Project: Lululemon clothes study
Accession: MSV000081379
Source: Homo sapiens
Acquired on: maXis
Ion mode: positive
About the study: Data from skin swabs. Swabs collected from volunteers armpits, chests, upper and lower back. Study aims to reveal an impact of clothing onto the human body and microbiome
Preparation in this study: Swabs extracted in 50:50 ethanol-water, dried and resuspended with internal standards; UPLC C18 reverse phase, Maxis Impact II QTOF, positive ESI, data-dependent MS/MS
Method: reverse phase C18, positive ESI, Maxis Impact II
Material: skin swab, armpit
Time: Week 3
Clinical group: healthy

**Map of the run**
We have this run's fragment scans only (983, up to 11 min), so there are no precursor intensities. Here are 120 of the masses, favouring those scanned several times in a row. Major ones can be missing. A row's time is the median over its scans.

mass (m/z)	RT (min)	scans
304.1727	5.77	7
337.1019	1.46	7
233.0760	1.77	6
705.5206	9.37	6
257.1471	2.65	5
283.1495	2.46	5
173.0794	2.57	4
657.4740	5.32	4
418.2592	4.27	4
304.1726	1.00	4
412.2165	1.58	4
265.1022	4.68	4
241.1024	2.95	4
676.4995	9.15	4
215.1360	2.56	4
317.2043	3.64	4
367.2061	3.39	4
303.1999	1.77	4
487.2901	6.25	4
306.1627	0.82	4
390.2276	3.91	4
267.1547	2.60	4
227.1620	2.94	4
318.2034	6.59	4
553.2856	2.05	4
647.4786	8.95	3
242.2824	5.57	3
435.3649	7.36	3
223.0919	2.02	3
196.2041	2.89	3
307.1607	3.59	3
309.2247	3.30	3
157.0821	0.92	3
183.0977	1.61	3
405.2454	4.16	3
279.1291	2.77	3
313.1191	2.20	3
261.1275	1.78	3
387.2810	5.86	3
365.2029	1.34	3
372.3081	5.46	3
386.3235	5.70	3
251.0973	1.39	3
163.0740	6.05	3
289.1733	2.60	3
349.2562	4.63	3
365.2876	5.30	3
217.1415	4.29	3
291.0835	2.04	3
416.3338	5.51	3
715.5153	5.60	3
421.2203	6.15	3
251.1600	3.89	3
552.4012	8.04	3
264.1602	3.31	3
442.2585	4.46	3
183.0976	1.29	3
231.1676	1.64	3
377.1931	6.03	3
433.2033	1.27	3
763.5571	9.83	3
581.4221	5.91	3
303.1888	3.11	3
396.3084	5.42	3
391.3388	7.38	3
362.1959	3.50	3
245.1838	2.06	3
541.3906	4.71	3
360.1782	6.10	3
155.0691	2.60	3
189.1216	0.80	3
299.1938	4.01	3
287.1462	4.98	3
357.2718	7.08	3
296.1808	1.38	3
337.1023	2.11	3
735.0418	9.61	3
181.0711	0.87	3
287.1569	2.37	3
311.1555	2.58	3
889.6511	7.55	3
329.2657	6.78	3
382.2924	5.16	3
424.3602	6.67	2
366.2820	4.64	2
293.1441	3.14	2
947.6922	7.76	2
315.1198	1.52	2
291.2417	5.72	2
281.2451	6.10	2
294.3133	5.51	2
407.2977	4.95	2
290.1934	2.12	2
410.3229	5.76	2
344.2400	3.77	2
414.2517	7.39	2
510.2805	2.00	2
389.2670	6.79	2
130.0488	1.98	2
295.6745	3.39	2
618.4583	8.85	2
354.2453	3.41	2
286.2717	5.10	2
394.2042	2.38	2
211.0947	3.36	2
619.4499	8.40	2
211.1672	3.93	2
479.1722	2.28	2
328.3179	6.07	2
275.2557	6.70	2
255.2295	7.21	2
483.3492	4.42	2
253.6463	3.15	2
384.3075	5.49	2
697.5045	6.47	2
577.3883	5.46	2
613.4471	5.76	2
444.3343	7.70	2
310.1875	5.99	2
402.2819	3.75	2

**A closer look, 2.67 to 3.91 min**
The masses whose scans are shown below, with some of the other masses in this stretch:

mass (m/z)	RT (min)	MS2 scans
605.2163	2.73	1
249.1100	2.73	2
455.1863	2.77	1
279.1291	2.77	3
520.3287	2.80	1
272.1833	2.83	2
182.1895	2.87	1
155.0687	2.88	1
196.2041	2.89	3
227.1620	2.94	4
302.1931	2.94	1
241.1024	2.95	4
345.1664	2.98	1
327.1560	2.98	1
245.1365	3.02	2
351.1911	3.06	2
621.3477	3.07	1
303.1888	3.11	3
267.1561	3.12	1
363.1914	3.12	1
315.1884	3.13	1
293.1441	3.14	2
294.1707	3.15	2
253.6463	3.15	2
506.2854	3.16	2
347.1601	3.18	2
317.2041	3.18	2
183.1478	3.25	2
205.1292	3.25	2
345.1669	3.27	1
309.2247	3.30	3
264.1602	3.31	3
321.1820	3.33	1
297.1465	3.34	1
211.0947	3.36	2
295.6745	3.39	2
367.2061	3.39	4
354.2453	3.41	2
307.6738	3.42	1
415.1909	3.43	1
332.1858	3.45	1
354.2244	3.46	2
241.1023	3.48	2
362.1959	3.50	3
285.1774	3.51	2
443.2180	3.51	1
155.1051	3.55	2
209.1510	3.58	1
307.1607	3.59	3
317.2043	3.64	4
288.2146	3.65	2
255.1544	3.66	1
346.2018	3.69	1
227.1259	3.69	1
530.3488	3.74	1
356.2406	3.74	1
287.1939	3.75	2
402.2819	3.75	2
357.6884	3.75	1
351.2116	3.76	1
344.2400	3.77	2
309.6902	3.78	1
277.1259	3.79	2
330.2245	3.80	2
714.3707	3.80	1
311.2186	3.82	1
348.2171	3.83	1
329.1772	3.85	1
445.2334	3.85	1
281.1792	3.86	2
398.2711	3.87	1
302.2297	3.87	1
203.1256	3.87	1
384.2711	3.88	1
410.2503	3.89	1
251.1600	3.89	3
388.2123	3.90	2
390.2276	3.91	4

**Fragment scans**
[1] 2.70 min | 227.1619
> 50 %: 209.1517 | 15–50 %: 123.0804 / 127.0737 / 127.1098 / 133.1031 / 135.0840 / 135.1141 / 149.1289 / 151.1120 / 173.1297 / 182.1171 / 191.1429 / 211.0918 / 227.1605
Ion formula C13H23O3+; adduct and structure open. This scan alone may not settle the call.

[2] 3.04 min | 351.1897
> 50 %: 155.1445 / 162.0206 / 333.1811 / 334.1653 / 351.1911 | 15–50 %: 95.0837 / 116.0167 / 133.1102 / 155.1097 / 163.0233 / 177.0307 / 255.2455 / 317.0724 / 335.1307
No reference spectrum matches. No confident formula. Precursor loses NH3 to 334.1653, H2O to 333.1811.

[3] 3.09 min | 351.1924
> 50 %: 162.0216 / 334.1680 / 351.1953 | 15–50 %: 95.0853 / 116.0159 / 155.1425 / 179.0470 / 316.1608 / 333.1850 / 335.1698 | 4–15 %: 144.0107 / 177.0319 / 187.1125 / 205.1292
Best ion formula, uncertain: C19H23N6O+. This spectrum alone may not be enough to confirm it.

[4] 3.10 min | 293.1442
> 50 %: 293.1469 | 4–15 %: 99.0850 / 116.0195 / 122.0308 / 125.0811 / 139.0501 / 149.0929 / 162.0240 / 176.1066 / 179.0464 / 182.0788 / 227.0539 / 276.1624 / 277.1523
Best ion formula, uncertain: C13H22N2NaO4+. This ion alone may not settle the call.

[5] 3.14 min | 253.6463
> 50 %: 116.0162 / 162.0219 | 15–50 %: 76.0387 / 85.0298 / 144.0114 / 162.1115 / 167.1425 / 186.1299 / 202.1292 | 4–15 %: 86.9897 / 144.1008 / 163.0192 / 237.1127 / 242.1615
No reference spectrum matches. No confident formula.

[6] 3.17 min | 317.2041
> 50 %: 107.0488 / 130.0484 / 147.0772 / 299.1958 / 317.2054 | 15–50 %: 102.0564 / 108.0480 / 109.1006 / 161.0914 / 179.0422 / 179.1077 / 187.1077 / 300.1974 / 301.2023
Best ion formula, uncertain: C15H29N2O5+. This scan alone may not settle the call.

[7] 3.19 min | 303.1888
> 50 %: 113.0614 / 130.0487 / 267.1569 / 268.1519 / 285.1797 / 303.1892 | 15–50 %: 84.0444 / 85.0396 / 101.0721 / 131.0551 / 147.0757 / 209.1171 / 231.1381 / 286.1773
Ion C14H27N2O5+, likely [M+H]+ of C14H26N2O5; structure open. This scan alone may not settle the call.

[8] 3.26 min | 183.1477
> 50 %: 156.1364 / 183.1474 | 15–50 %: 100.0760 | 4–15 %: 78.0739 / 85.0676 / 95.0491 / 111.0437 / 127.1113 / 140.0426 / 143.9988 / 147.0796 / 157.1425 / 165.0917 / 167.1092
Ion formula C10H19N2O+; adduct and structure open. This scan alone may not settle the call.

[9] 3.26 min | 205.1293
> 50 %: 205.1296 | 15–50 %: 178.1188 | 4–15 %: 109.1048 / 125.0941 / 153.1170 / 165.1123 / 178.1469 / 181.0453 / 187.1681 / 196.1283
Best ion formula, uncertain: C10H18N2NaO+. This scan alone may not settle the call.

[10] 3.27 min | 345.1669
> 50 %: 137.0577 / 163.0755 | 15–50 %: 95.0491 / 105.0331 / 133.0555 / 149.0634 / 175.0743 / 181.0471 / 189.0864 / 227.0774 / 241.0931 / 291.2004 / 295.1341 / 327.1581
Best ion formula, uncertain: C20H25O5+. Much of the strong signal is not assigned to this ion.

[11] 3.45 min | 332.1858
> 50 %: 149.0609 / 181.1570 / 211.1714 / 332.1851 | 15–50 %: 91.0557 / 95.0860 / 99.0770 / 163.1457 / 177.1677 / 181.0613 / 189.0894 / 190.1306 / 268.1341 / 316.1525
Fragment formulas: 211.1714 C13H23O2+, 181.1570 C12H21O+, 149.0609 C9H9O2+. Best ion formula, uncertain: C19H26NO4+.

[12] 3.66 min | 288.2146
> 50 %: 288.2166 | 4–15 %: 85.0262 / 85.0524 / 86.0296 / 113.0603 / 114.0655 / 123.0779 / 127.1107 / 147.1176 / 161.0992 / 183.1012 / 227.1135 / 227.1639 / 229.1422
Best ion formula, uncertain: C15H30NO4+. This scan alone may not settle the call.

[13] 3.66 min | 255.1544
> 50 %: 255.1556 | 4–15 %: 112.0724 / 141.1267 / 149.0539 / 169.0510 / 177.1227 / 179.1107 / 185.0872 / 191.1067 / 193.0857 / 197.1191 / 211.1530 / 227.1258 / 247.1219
Best ion formula, uncertain: C12H24NaO4+. This ion alone may not settle the call.

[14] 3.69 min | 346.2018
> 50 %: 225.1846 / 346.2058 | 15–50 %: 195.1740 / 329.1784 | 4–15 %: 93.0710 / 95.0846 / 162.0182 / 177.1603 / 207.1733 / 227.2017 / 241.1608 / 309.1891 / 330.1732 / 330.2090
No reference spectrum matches. Ranked ion formulas (unconfirmed): C17H32NO4S+, score 0.25. Precursor loses NH3 to 329.1784. By mass alone: 93.0710 C7H9+.

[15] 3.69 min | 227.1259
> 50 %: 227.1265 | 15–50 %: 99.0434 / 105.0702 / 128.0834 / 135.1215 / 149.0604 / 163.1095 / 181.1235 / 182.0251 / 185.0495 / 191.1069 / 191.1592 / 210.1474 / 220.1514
Best ion formula, uncertain: C12H19O4+. Much of the strong signal is not assigned to this ion.

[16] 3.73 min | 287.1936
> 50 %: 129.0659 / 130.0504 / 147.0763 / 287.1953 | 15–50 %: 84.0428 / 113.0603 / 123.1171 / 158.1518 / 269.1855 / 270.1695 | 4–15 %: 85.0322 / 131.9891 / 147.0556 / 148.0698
Fragments: 269.1855 C14H25N2O3+, 147.0763 C5H11N2O3+, 130.0504 C5H8NO3+, 129.0659 C5H9N2O2+. Ion C14H27N2O4+, likely [M+H]+ of C14H26N2O4; structure open.

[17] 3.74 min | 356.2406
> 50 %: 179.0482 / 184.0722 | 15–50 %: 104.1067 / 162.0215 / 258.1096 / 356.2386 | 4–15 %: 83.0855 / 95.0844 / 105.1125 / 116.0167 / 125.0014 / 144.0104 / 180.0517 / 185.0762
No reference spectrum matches. No confident formula. By mass alone: 104.1067 C5H14NO+, 83.0855 C6H11+. Often a marker: 104.1067 (choline); isomers are possible.

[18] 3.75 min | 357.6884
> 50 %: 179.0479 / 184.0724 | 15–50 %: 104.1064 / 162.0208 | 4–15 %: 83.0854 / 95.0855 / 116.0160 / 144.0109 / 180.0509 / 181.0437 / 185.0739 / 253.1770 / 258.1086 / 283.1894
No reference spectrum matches. No confident formula. By mass alone: 104.1064 C5H14NO+, 83.0854 C6H11+. Often a marker: 104.1064 (choline); isomers are possible.

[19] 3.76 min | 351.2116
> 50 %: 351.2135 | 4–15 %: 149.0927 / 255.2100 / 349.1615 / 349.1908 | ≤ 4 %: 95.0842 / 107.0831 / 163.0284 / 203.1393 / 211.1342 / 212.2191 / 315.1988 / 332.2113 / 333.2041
Best ion formula, uncertain: C18H32NaO5+. This ion alone may not settle the call.

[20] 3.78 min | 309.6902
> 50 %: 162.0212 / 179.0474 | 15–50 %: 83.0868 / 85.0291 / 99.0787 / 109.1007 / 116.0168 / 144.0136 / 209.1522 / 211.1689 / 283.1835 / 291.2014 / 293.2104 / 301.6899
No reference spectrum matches. No confident formula. By mass alone: 85.0291 C4H5O2+, 83.0868 C6H11+.

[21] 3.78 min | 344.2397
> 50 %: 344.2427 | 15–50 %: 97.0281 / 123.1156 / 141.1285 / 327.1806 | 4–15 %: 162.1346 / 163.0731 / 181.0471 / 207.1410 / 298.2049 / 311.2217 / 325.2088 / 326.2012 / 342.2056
Best ion formula, uncertain: C18H34NO5+. This scan alone may not settle the call.

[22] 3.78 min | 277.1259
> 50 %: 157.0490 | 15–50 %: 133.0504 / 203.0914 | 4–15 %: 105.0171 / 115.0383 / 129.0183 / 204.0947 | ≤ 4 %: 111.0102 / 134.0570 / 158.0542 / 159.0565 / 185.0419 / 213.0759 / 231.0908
[M+H]+ of C12H20O7; best candidate, uncertain: Triethyl citrate, CCOC(=O)CC(O)(CC(=O)OCC)C(=O)OCC. This scan alone may not settle the call.
Structure candidates for C12H20O7 [M+H]+, most likely first: Triethyl citrate, CCOC(=O)CC(O)(CC(=O)OCC)C(=O)OCC, p=0.53; something else, p=0.47

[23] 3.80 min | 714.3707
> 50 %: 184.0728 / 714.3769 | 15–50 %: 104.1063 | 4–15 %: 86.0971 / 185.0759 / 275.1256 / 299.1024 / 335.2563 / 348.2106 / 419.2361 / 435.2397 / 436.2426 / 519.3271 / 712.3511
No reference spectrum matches. No confident formula. By mass alone: 104.1063 C5H14NO+, 86.0971 C5H12N+. Often a marker: 104.1063 (choline); isomers are possible.

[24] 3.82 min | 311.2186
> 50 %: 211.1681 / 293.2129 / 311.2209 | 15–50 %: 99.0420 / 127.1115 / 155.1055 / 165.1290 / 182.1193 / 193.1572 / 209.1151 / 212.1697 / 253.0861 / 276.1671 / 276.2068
Ion formula C18H31O4+; adduct and structure open. This scan alone may not settle the call.

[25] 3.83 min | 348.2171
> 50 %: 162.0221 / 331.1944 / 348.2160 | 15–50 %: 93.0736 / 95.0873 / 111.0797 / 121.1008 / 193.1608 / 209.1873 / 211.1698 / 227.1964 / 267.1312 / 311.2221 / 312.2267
Best ion formula, uncertain: C20H30NO4+.

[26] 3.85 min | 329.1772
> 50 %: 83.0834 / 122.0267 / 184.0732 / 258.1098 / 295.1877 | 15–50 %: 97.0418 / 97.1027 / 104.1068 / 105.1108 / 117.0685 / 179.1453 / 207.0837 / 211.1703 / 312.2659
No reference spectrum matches. No confident formula. Precursor loses H2S to 295.1877. By mass alone: 104.1068 C5H14NO+, 97.1027 C7H13+. Often a marker: 104.1068 (choline); isomers are possible.

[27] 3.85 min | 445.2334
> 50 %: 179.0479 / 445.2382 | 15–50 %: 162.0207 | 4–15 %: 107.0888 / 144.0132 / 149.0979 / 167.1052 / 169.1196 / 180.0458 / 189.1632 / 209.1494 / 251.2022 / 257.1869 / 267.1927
Ion C21H37N2O6S+, likely [M+H]+ of C21H36N2O6S; structure open. This scan alone may not settle the call.

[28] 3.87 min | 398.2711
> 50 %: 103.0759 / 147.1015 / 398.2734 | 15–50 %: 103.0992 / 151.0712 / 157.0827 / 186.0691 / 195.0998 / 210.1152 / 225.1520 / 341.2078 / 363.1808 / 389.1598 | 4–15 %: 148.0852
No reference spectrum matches. No confident formula. By mass alone: 103.0992 C3H11N4+.

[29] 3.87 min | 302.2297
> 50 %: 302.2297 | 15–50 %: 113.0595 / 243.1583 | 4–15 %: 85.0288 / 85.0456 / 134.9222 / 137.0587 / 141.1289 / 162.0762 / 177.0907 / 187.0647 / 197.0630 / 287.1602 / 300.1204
Best ion formula, uncertain: C16H32NO4+. This spectrum alone may not be enough to confirm it.

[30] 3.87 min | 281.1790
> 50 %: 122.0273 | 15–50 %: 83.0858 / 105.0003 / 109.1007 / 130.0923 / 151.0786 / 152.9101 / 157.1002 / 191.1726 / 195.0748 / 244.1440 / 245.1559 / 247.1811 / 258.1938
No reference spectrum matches. No confident formula. By mass alone: 83.0858 C6H11+.

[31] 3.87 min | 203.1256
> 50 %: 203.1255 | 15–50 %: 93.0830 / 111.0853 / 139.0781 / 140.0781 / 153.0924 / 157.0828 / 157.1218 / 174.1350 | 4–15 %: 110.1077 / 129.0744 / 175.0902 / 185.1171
Ion formula C10H19O4+; adduct and structure open. This scan alone may not settle the call.

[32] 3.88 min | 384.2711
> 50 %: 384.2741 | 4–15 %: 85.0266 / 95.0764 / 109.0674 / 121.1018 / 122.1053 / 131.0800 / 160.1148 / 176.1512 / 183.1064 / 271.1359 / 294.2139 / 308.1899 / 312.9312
Best ion formula, uncertain: C21H38NO5+. This scan alone may not settle the call.

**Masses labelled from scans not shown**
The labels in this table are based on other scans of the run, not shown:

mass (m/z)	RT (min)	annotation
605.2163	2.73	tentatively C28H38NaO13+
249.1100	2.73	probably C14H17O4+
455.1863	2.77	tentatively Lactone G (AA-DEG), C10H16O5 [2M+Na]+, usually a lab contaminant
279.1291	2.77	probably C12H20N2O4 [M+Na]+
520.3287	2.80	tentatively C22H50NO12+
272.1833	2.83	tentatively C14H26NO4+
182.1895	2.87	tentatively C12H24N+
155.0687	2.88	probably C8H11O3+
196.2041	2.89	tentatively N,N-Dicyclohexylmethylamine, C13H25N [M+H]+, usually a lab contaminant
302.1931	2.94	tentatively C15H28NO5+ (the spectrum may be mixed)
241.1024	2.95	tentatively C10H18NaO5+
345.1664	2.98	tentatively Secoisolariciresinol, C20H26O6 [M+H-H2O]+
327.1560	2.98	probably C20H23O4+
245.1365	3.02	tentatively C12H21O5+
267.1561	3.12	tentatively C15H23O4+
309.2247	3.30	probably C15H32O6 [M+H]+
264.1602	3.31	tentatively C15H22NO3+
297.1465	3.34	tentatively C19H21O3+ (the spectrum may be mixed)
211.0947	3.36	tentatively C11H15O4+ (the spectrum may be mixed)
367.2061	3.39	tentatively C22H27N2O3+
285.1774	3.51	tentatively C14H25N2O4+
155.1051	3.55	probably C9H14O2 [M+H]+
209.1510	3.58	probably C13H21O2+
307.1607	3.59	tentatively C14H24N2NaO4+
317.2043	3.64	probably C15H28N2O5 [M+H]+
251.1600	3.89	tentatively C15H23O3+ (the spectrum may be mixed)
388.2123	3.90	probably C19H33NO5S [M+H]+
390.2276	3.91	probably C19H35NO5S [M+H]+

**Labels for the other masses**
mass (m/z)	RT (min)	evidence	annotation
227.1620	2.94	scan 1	probably C13H23O3+
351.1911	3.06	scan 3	tentatively C19H23N6O+
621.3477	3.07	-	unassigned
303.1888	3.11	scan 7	probably C14H26N2O5 [M+H]+
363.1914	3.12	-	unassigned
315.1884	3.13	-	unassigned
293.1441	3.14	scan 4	tentatively C13H22N2NaO4+
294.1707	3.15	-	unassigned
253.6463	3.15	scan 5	unassigned
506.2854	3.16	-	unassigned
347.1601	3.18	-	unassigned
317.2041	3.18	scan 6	tentatively C15H29N2O5+
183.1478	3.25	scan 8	probably C10H19N2O+
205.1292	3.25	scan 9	tentatively C10H18N2NaO+
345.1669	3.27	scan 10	tentatively C20H25O5+ (the spectrum may be mixed)
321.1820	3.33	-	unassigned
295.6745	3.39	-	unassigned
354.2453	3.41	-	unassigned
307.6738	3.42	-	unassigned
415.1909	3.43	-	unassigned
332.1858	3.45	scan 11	tentatively C19H26NO4+
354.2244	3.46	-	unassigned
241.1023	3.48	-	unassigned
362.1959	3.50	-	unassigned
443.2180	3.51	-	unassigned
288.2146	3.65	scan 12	tentatively C15H30NO4+
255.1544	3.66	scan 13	tentatively C12H24NaO4+
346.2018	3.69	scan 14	unassigned
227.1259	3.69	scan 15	tentatively C12H19O4+ (the spectrum may be mixed)
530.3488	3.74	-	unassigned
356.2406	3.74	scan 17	unassigned
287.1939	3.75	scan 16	probably C14H26N2O4 [M+H]+
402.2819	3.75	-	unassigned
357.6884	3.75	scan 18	unassigned
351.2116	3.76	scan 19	tentatively C18H32NaO5+
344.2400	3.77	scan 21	tentatively C18H34NO5+
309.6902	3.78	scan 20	unassigned
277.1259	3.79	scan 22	tentatively Triethyl citrate, C12H20O7 [M+H]+, usually a lab contaminant
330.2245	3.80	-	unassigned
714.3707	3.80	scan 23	unassigned
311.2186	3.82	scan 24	probably C18H31O4+
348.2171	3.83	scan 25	tentatively C20H30NO4+
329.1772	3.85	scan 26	unassigned
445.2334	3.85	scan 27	probably C21H36N2O6S [M+H]+
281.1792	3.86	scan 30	unassigned
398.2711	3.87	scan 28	unassigned
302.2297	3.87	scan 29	tentatively C16H32NO4+
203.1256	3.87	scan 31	probably C10H19O4+
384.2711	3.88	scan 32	tentatively C21H38NO5+
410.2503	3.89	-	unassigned